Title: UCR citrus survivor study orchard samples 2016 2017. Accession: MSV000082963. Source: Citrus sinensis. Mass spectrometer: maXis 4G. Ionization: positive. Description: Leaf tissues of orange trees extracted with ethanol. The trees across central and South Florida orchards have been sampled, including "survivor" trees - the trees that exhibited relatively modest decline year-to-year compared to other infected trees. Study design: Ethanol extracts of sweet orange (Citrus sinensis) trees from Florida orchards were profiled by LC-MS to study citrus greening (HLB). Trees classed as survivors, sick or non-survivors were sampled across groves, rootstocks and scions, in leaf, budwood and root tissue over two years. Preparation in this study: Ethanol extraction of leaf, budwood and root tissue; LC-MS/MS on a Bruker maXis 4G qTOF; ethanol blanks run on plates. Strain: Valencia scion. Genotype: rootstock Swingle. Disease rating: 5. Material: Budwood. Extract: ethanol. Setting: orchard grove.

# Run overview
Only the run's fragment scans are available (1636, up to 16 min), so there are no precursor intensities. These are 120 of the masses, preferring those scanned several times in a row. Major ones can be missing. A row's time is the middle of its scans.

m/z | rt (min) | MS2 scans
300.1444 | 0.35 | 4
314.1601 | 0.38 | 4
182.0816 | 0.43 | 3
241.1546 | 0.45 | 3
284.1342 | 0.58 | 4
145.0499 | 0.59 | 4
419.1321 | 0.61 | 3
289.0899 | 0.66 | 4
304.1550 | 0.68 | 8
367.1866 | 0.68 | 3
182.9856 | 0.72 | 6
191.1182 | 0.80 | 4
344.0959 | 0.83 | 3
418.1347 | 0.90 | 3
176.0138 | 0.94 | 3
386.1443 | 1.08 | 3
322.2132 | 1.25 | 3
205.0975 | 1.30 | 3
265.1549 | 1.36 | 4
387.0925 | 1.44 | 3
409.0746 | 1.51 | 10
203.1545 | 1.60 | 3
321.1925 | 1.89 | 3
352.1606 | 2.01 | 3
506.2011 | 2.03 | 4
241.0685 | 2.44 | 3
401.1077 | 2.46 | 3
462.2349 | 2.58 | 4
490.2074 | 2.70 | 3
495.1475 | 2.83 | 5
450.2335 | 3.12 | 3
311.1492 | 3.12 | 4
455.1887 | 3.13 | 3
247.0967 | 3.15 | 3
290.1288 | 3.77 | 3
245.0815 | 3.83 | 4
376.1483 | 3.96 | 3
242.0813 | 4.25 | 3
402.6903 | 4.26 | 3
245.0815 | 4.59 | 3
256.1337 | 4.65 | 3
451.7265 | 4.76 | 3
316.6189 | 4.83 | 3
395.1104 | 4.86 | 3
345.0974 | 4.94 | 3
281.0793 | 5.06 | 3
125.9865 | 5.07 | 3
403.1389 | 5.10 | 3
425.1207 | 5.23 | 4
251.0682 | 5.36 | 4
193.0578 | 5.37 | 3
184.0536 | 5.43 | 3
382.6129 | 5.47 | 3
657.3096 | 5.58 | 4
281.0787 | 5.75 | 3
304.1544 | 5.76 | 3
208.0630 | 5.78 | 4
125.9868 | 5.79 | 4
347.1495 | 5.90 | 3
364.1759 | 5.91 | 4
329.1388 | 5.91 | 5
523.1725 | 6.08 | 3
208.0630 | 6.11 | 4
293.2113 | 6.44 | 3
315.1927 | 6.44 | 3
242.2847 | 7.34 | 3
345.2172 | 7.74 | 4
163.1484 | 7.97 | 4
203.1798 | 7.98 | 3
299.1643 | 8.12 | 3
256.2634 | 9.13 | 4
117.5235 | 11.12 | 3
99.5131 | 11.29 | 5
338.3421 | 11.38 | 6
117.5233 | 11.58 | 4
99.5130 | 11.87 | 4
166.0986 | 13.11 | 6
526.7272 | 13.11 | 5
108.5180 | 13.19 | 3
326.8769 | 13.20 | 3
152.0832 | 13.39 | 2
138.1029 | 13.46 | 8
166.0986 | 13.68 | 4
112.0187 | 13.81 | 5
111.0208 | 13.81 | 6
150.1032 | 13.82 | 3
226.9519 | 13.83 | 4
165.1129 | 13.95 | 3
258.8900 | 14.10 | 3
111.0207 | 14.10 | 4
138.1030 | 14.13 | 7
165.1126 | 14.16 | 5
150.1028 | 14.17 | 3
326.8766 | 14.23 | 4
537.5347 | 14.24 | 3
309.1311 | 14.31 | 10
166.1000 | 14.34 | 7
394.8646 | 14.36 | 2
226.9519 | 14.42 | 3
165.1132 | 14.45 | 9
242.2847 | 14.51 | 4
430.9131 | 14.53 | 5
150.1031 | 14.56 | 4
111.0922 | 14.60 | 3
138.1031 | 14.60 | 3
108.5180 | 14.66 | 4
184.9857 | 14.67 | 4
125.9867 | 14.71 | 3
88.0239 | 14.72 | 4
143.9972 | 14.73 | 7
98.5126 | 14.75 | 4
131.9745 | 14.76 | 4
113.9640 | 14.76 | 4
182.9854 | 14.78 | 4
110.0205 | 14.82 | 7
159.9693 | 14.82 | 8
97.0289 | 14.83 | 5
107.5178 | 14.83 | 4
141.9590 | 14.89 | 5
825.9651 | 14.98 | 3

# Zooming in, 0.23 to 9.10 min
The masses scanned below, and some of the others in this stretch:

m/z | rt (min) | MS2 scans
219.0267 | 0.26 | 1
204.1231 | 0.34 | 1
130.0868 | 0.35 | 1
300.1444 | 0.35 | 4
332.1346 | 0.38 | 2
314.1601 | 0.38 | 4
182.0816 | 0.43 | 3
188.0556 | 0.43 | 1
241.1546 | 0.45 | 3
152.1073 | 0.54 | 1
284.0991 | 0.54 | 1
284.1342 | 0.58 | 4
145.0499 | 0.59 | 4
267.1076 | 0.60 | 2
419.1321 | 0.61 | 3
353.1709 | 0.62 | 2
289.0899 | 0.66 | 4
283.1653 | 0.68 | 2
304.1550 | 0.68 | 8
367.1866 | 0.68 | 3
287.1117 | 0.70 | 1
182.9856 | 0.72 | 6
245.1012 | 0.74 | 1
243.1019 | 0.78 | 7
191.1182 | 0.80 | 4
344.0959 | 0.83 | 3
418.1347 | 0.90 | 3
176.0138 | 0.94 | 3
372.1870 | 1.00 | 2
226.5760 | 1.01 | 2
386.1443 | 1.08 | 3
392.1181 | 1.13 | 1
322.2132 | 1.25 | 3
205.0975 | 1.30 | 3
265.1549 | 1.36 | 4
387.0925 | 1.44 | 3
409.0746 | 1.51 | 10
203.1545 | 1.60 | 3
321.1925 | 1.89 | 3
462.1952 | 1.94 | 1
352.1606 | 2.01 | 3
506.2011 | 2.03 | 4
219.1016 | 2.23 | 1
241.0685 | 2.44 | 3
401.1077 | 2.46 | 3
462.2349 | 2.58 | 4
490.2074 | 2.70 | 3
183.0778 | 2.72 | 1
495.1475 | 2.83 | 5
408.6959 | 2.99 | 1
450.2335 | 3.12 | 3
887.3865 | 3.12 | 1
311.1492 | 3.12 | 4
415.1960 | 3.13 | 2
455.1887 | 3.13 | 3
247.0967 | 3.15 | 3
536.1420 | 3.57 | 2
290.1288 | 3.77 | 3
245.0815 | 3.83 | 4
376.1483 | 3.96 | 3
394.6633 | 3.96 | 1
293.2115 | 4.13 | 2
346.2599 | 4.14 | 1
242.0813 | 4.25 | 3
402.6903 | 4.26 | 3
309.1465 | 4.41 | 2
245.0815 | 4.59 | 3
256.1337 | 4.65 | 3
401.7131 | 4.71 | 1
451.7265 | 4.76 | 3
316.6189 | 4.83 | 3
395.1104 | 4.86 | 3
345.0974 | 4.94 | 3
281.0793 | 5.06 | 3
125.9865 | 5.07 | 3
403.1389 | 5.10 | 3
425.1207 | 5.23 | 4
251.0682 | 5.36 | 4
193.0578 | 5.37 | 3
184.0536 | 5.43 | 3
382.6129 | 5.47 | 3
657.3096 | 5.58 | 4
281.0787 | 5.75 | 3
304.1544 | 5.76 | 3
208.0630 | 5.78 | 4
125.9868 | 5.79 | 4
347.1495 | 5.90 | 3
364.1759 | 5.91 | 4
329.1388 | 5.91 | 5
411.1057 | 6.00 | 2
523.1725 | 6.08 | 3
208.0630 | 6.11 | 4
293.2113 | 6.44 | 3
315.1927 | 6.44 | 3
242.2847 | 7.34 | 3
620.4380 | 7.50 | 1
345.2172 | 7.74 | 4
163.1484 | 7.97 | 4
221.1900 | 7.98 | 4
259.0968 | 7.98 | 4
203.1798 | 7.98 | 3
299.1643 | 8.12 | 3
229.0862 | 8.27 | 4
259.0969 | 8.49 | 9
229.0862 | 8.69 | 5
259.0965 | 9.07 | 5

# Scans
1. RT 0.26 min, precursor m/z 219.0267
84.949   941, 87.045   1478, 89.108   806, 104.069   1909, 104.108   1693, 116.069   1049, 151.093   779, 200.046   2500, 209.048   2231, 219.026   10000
No annotation.

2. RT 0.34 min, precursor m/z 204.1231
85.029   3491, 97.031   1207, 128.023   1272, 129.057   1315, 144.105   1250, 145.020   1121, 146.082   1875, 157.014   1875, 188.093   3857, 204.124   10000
Tentative composition C9H18NO4+.

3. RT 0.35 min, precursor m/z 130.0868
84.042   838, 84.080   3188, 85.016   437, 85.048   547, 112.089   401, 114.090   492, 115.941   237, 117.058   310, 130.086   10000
C6H12NO2+; most likely C6H11NO2 as [M+H]+. No structure assigned. Estimated probability 0.92. Class: Carboxylic acids and derivatives. This scan alone may not settle the call.
Peak assignments:
- 84.080 = C5H10N+
- 130.086 = C6H12NO2+ precursor
Chance of each structure for C6H11NO2 [M+H]+:
- 15% Pipecolic acid, O=C(O)C1CCCCN1
- 5% N-Methyl-L-proline, CN1CCCC1C(=O)O
- 4% cycloleucine, NC1(C(=O)O)CCCC1
- 76% not listed

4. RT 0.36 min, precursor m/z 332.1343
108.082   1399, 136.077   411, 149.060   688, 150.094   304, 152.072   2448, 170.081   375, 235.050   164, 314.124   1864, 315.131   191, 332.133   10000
C14H22NO8+; most likely C14H21NO8 as [M+H]+. No structure assigned. Estimated probability 0.88.
Peak assignments:
- 108.082 = C7H10N+
- 136.077 = C8H10NO+
- 149.060 = C9H9O2+
- 152.072 = C8H10NO2+
- 170.081 = C8H12NO3+
- 314.124 = C14H20NO7+
- 332.133 = C14H22NO8+ precursor

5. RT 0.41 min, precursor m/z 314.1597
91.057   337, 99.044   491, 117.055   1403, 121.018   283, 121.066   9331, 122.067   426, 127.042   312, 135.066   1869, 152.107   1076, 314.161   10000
Tentative composition C15H24NO6+. Estimated probability 0.50.
Peak assignments:
- 99.044 = C5H7O2+
- 117.055 = C5H9O3+
- 121.066 = C8H9O+
- 135.066 = C5H11O4+
- 152.107 = C9H14NO+
- 314.161 = C15H24NO6+ precursor
Chance of each structure for C15H23NO6 [M+H]+:
- 15% CNCCc1ccc(OC2OC(CO)C(O)C(O)C2O)cc1 (in silico)
- 85% not listed

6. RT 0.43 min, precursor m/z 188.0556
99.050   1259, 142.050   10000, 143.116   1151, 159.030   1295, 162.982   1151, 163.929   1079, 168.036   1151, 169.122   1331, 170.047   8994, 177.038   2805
C7H10NO5+; most likely C7H9NO5 as [M+H]+. No structure assigned.

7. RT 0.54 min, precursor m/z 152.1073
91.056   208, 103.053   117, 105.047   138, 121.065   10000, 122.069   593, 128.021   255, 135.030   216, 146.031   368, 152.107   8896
Ion formula C9H14NO+; adduct and structure open. This scan alone may not settle the call. Estimated probability 0.93.
Peak assignments:
- 121.065 = C8H9O+
- 152.107 = C9H14NO+ precursor

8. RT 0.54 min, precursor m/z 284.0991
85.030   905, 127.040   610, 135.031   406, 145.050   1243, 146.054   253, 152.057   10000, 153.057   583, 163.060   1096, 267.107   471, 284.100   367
Tentatively Guanosine, Nc1nc2c(ncn2C2OC(CO)C(O)C2O)c(=O)[nH]1 or a related isomer (C10H13N5O5, [M+H]+). Estimated probability 0.61. Class: Purine nucleosides.
Peak assignments:
- 85.030 = C4H5O2+
- 127.040 = C6H7O3+
- 135.031 = C5H3N4O+
- 152.057 = C5H6N5O+
- 163.060 = C6H11O5+
- 284.100 = C10H14N5O5+ precursor
Chance of each structure for C10H13N5O5 [M+H]+:
- 5% Crotonoside, Nc1nc(O)nc2c1ncn2C1OC(CO)C(O)C1O
- 5% Guanosine, Nc1nc2c(ncn2C2OC(CO)C(O)C2O)c(=O)[nH]1
- 90% not listed

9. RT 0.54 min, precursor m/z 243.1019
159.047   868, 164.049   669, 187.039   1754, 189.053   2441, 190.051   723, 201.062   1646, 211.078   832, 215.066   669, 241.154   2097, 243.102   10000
Mass differences fit C4H8 to 187.039.

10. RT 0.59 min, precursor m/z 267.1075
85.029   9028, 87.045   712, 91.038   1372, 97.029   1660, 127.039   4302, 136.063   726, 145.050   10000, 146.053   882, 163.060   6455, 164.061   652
Tentative composition C10H19O8+. Estimated probability 0.57.
Peak assignments:
- 85.029 = C4H5O2+
- 87.045 = C4H7O2+
- 91.038 = C3H7O3+
- 97.029 = C5H5O2+
- 127.039 = C6H7O3+
- 145.050 = C6H9O4+
- 163.060 = C6H11O5+

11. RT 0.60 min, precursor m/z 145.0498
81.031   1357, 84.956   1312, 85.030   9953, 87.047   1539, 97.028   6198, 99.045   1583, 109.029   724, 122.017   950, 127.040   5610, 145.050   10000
Ion formula C6H9O4+; adduct and structure open. This scan alone may not settle the call.

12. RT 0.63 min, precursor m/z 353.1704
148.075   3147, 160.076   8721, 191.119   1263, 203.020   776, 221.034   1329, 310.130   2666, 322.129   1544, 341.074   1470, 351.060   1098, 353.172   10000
Tentatively CNCCc1c[nH]c2ccc(OC3OC(CO)C(O)C(O)C3O)cc12 or a related isomer (C17H24N2O6, [M+H]+). Estimated probability 0.58.
Peak assignments:
- 148.075 = C9H10NO+
- 160.076 = C10H10NO+
- 191.119 = C11H15N2O+
- 310.130 = C15H20NO6+
- 322.129 = C16H20NO6+
- 353.172 = C17H25N2O6+ precursor

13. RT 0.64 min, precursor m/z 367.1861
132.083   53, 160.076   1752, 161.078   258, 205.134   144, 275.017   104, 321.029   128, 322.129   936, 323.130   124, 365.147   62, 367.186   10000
Tentatively CN(C)CCc1c[nH]c2ccc(OC3OC(CO)C(O)C(O)C3O)cc12 or a related isomer (C18H26N2O6, [M+H]+). Estimated probability 0.54.
Peak assignments:
- 160.076 = C10H10NO+
- 205.134 = C12H17N2O+
- 322.129 = C16H20NO6+
- 367.186 = C18H27N2O6+ precursor

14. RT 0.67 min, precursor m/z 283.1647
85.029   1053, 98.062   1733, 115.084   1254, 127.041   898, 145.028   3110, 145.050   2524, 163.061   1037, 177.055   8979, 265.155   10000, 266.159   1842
C14H23N2O4+; most likely C14H22N2O4 as [M+H]+. No structure assigned. Estimated probability 0.85.
Peak assignments:
- 85.029 = C4H5O2+
- 145.028 = C9H5O2+
- 145.050 = C6H9O4+
- 265.155 = C14H21N2O3+
Chance of each structure for C14H22N2O4 [M+H]+:
- 19% COc1cc(C(O)CC(=O)NCCCCN)ccc1O (in silico)
- 3% COC1=CC(O)(CCC(=O)NCCCCN)C=CC1=O (in silico)
- 78% not listed

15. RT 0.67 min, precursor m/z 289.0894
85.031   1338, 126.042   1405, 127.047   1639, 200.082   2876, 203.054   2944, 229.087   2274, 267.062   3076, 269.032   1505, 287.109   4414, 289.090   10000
Ion formula C10H18NaO8+; adduct and structure open. This scan alone may not settle the call. Much of the strong signal is not assigned to this ion.

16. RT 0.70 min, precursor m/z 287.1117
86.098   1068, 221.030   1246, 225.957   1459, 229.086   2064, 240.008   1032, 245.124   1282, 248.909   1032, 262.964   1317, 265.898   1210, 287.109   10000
Small ions: 86.098 C5H12N+. Often a marker: 86.098 (leucine or isoleucine immonium); isomers are possible.

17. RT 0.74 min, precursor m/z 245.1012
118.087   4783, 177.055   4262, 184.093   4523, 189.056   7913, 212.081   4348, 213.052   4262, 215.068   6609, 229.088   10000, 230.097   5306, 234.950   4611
Unknown.

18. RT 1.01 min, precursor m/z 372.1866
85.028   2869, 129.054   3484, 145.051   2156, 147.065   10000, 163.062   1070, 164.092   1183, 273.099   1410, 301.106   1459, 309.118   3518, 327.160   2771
C14H30NO10+; most likely C14H26O10 as [M+NH4]+. No structure assigned. Estimated probability 0.93. Class: Organooxygen compounds.
Peak assignments:
- 85.028 = C4H5O2+
- 129.054 = C6H9O3+
- 145.051 = C6H9O4+
- 147.065 = C6H11O4+
- 164.092 = C6H14NO4+
- 273.099 = C12H17O7+
- 309.118 = C12H21O9+
Chance of each structure for C14H26O10 [M+NH4]+:
- 13% Ethyl rutinoside, CCOC1OC(COC2OC(C)C(O)C(O)C2O)C(O)C(O)C1O
- 6% CCOC1OC(CO)C(O)C(O)C1OC1OC(C)C(O)C(O)C1O (in silico)
- 81% not listed

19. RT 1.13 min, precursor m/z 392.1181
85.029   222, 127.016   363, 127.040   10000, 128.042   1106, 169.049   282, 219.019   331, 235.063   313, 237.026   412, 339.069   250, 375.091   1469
C15H22NO11+; most likely C15H18O11 as [M+NH4]+. No structure assigned. Estimated probability 0.95.
Peak assignments:
- 127.040 = C6H7O3+
- 237.026 = C7H9O9+
- 375.091 = C15H19O11+
Chance of each structure for C15H18O11 [M+NH4]+:
- 18% O=C(O)CC(=O)OCC1OC(Oc2cc(O)cc(O)c2)C(O)C(O)C1O (in silico)
- 82% not listed

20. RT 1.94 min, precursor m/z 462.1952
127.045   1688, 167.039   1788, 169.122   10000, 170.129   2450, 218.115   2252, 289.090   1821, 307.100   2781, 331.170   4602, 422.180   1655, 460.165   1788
Tentative composition C20H32NO11+. This scan alone may not settle the call.

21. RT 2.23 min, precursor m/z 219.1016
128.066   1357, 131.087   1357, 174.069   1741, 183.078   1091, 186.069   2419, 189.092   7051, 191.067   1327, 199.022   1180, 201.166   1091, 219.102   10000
Ion formula C13H15O3+; adduct and structure open. Estimated probability 0.94.
Peak assignments:
- 131.087 = C10H11+
- 189.092 = C12H13O2+
- 219.102 = C13H15O3+ precursor

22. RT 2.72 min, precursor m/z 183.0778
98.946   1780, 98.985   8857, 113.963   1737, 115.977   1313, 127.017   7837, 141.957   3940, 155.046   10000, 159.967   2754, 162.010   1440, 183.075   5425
Mass differences fit C2H4 to 155.046, C4H8 to 127.017. Formula candidates: C6H16O4P+, score 0.19.

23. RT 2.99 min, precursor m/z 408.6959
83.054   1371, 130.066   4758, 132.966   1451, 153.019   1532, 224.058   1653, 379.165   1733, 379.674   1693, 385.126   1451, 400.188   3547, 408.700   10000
Small ions: 130.066 C9H8N+. Often a marker: 130.066 (indole methylene); isomers are possible.

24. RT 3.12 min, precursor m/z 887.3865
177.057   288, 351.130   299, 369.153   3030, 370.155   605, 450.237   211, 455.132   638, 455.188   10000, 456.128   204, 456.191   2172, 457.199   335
Tentative composition C40H64NaO20+. Estimated probability 0.57.

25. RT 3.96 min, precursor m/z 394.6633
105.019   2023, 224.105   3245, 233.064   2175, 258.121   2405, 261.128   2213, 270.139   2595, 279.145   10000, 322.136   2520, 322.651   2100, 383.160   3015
Small ions: 105.019 C3H5O4+.

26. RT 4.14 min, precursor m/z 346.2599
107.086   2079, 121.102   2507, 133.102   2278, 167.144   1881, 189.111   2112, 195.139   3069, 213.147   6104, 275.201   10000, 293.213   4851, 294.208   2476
Tentative composition C18H36NO5+. This scan alone may not settle the call. Estimated probability 0.80.
Peak assignments:
- 107.086 = C8H11+
- 121.102 = C9H13+
- 133.102 = C10H13+
- 167.144 = C11H19O+
- 189.111 = C9H17O4+
- 213.147 = C12H21O3+
- 275.201 = C18H27O2+
- 293.213 = C18H29O3+
- 294.208 = C17H28NO3+

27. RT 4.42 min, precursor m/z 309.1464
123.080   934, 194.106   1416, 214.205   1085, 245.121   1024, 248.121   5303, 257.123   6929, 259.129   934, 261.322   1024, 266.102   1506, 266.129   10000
No annotation.

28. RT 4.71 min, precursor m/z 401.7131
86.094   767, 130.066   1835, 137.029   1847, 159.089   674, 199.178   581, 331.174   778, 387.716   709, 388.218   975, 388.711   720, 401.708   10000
Small ions: 130.066 C9H8N+. Often a marker: 130.066 (indole methylene); isomers are possible.

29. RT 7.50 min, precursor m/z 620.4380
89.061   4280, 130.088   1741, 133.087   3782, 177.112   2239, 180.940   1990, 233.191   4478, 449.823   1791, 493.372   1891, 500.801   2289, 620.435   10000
Small ions: 130.088 C6H12NO2+, 89.061 C4H9O2+. Often a marker: 89.061 (polyethylene glycol unit); isomers are possible.

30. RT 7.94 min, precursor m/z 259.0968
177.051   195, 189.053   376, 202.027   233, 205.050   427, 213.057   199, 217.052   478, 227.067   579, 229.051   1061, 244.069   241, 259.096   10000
Ion formula C15H15O4+; adduct and structure open.

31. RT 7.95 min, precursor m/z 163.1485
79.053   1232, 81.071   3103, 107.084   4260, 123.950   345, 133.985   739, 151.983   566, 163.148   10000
Tentative composition C12H19+.

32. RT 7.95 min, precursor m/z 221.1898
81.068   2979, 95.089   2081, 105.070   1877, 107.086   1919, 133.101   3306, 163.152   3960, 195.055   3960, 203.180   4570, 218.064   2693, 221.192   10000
Ion formula C15H25O+; adduct and structure open. Much of the strong signal is not assigned to this ion.

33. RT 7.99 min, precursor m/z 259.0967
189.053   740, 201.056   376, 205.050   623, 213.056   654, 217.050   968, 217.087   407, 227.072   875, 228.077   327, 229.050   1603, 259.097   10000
Ion formula C15H15O4+; adduct and structure open. Estimated probability 0.98.
Peak assignments:
- 201.056 = C12H9O3+
- 205.050 = C11H9O4+
- 213.056 = C13H9O3+
- 217.050 = C12H9O4+
- 217.087 = C13H13O3+
- 227.072 = C14H11O3+
- 229.050 = C13H9O4+
- 259.097 = C15H15O4+ precursor

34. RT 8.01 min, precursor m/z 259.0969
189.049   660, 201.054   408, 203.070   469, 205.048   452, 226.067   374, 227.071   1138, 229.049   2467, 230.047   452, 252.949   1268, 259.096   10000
Ion formula C15H15O4+; adduct and structure open. Estimated probability 0.99.
Peak assignments:
- 201.054 = C12H9O3+
- 203.070 = C12H11O3+
- 227.071 = C14H11O3+
- 229.049 = C13H9O4+
- 259.096 = C15H15O4+ precursor
Chance of each structure for C15H14O4 [M+H]+:
- 21% Xanthoxyletin, COc1c2c(cc3oc(=O)ccc13)OC(C)(C)C=C2
- 7% 5-Methoxyseselin, COc1cc2c(c3oc(=O)ccc13)C=CC(C)(C)O2
- 6% 4-methoxy-8,8-dimethylpyrano[2,3-f]chromen-2-one, COc1cc(=O)oc2c3c(ccc12)OC(C)(C)C=C3
- 5% Alloxanthoxyletin, COc1cc2oc(=O)ccc2c2c1C=CC(C)(C)O2
- 61% not listed

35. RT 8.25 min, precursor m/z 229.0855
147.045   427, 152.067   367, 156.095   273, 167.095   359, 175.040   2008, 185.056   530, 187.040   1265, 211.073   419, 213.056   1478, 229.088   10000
Ion formula C14H13O3+; adduct and structure open. Estimated probability 1.00.
Peak assignments:
- 147.045 = C9H7O2+
- 175.040 = C10H7O3+
- 187.040 = C11H7O3+
- 213.056 = C13H9O3+
- 229.088 = C14H13O3+ precursor

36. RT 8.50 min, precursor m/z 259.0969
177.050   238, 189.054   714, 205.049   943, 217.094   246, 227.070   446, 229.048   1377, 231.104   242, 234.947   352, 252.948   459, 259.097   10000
Ion formula C15H15O4+; adduct and structure open. Estimated probability 0.99.
Peak assignments:
- 189.054 = C11H9O3+
- 205.049 = C11H9O4+
- 227.070 = C14H11O3+
- 229.048 = C13H9O4+
- 231.104 = C14H15O3+
- 259.097 = C15H15O4+ precursor
Chance of each structure for C15H14O4 [M+H]+:
- 10% 5-Methoxyseselin, COc1cc2c(c3oc(=O)ccc13)C=CC(C)(C)O2
- 8% 4-methoxy-8,8-dimethylpyrano[2,3-f]chromen-2-one, COc1cc(=O)oc2c3c(ccc12)OC(C)(C)C=C3
- 3% Alloxanthoxyletin, COc1cc2oc(=O)ccc2c2c1C=CC(C)(C)O2
- 79% not listed

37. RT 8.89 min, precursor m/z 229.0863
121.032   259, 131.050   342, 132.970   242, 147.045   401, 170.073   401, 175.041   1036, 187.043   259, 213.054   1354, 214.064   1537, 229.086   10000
Ion formula C14H13O3+; adduct and structure open. Estimated probability 0.98.
Peak assignments:
- 131.050 = C9H7O+
- 147.045 = C9H7O2+
- 175.041 = C10H7O3+
- 213.054 = C13H9O3+
- 229.086 = C14H13O3+ precursor

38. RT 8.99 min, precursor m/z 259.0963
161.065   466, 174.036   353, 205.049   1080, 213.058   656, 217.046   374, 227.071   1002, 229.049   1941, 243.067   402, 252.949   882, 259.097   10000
Ion formula C15H15O4+; adduct and structure open. Estimated probability 1.00.
Peak assignments:
- 205.049 = C11H9O4+
- 227.071 = C14H11O3+
- 229.049 = C13H9O4+
- 243.067 = C14H11O4+
- 259.097 = C15H15O4+ precursor
Chance of each structure for C15H14O4 [M+H]+:
- 18% Xanthoxyletin, COc1c2c(cc3oc(=O)ccc13)OC(C)(C)C=C2
- 8% Alloxanthoxyletin, COc1cc2oc(=O)ccc2c2c1C=CC(C)(C)O2
- 6% Luvangetin, COc1c2c(cc3ccc(=O)oc13)C=CC(C)(C)O2
- 68% not listed

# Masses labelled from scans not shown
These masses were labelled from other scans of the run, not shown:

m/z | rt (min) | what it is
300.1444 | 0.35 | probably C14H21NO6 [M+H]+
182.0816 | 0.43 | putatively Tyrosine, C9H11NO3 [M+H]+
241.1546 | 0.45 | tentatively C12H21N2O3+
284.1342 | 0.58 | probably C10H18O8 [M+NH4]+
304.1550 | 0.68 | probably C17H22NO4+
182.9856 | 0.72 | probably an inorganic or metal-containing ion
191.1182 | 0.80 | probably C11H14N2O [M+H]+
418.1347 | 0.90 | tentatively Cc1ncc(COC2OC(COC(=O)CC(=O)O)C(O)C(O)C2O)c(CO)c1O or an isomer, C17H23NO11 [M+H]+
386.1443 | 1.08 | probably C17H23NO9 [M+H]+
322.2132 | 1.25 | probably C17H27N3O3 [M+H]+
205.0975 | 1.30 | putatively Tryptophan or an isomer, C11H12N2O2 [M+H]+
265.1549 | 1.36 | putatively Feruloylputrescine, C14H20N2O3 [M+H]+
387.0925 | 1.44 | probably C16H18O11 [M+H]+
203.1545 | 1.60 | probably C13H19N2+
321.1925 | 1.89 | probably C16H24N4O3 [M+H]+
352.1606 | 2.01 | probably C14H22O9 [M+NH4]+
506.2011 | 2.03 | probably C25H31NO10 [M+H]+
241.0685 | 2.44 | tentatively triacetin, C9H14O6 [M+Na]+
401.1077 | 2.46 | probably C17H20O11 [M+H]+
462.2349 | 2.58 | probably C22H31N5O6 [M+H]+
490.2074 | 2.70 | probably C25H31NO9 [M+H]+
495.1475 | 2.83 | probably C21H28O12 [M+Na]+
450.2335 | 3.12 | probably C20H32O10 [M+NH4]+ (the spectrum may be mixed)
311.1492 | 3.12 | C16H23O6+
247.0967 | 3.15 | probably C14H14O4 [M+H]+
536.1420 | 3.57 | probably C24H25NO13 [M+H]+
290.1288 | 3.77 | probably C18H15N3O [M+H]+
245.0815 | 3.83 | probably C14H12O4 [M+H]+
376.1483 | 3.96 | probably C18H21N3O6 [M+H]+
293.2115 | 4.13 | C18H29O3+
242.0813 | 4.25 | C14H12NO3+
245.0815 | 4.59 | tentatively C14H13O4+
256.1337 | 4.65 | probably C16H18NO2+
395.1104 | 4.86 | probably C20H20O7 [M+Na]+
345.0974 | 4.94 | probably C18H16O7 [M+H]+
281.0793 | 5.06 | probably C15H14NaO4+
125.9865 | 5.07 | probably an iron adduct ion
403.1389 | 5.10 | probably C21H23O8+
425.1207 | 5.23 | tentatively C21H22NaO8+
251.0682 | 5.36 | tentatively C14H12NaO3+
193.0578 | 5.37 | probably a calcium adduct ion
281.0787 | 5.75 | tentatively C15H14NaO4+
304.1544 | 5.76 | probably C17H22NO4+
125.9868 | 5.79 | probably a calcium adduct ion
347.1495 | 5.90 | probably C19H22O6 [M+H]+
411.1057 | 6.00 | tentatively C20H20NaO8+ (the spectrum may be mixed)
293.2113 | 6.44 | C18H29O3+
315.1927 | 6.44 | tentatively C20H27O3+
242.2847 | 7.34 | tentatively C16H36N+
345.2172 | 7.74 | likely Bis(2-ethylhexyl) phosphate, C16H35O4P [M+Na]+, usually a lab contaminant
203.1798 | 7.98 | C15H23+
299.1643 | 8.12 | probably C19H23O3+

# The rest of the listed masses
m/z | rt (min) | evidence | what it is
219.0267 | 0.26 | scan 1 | unlabelled
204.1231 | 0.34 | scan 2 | tentatively C9H18NO4+
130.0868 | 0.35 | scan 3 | probably C6H11NO2 [M+H]+
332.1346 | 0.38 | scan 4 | probably C14H21NO8 [M+H]+
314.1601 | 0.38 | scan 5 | tentatively C15H24NO6+
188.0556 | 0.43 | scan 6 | probably C7H9NO5 [M+H]+
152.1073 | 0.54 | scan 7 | probably C9H14NO+
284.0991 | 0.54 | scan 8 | tentatively Guanosine or an isomer, C10H13N5O5 [M+H]+
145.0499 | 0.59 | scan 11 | probably C6H9O4+
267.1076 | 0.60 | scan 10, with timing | probably [M+H]+ of the molecule that gives 284.1342 (C10H18O8)
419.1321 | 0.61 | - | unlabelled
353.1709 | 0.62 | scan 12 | tentatively CNCCc1c[nH]c2ccc(OC3OC(CO)C(O)C(O)C3O)cc12 or an isomer, C17H24N2O6 [M+H]+
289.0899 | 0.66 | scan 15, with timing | probably [M+Na]+ of the molecule that gives 284.1342 (C10H18O8)
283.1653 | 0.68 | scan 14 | probably C14H22N2O4 [M+H]+
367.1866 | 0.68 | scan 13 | tentatively CN(C)CCc1c[nH]c2ccc(OC3OC(CO)C(O)C(O)C3O)cc12 or an isomer, C18H26N2O6 [M+H]+
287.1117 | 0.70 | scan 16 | unlabelled
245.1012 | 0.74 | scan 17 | unlabelled
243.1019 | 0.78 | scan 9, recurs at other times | unlabelled (perhaps background, or a peak's tail)
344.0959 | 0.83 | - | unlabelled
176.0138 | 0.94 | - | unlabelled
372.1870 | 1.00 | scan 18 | probably C14H26O10 [M+NH4]+
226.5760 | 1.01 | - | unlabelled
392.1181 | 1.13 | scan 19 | probably C15H18O11 [M+NH4]+
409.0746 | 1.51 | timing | probably [M+Na]+ of the molecule that gives 387.0925 (C16H18O11)
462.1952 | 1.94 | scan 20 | tentatively C20H32NO11+
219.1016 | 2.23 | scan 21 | C13H15O3+
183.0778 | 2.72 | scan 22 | unlabelled
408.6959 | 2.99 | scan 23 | unlabelled
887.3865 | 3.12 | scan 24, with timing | probably [2M+Na]+ of the molecule that gives 450.2335 (C20H32O10)
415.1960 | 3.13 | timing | probably [M+H-H2O]+ of the molecule that gives 450.2335 (C20H32O10)
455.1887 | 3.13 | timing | probably [M+Na]+ of the molecule that gives 450.2335 (C20H32O10)
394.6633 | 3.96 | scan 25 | unlabelled
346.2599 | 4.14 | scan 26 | tentatively C18H36NO5+
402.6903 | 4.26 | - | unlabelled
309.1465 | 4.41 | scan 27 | unlabelled
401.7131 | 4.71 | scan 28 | unlabelled
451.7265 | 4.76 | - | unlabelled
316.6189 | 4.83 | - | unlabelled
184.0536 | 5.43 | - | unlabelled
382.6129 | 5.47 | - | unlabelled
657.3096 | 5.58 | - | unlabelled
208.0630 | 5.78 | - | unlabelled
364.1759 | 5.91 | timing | probably [M+NH4]+ of the molecule that gives 347.1495 (C19H22O6)
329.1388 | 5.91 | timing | probably [M+H-H2O]+ of the molecule that gives 347.1495 (C19H22O6)
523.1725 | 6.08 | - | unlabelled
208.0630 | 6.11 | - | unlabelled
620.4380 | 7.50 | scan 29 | unlabelled
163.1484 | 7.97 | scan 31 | tentatively C12H19+
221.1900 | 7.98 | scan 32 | probably C15H25O+ (the spectrum may be mixed)
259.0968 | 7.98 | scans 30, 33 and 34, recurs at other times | probably C15H15O4+ (perhaps background, or a peak's tail)
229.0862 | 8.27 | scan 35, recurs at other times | C14H13O3+ (perhaps background, or a peak's tail)
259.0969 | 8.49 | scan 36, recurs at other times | C15H15O4+ (perhaps background, or a peak's tail)
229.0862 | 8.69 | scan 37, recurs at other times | C14H13O3+ (perhaps background, or a peak's tail)
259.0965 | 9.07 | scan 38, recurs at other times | C15H15O4+ (perhaps background, or a peak's tail)

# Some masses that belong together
- At 0.58 min, 3 masses probably come from one molecule, C10H18O8: 284.1342 [M+NH4]+, 267.1076 [M+H]+ and 289.0899 [M+Na]+.
- At 1.44 min, 2 masses probably come from one molecule, C16H18O11: 387.0925 [M+H]+ and 409.0746 [M+Na]+.
- At 3.12 min, 4 masses probably come from one molecule, C20H32O10: 450.2335 [M+NH4]+, 455.1887 [M+Na]+, 415.1960 [M+H-H2O]+ and 887.3865 [2M+Na]+.
- At 5.90 min, 3 masses probably come from one molecule, C19H22O6: 347.1495 [M+H]+, 364.1759 [M+NH4]+ and 329.1388 [M+H-H2O]+.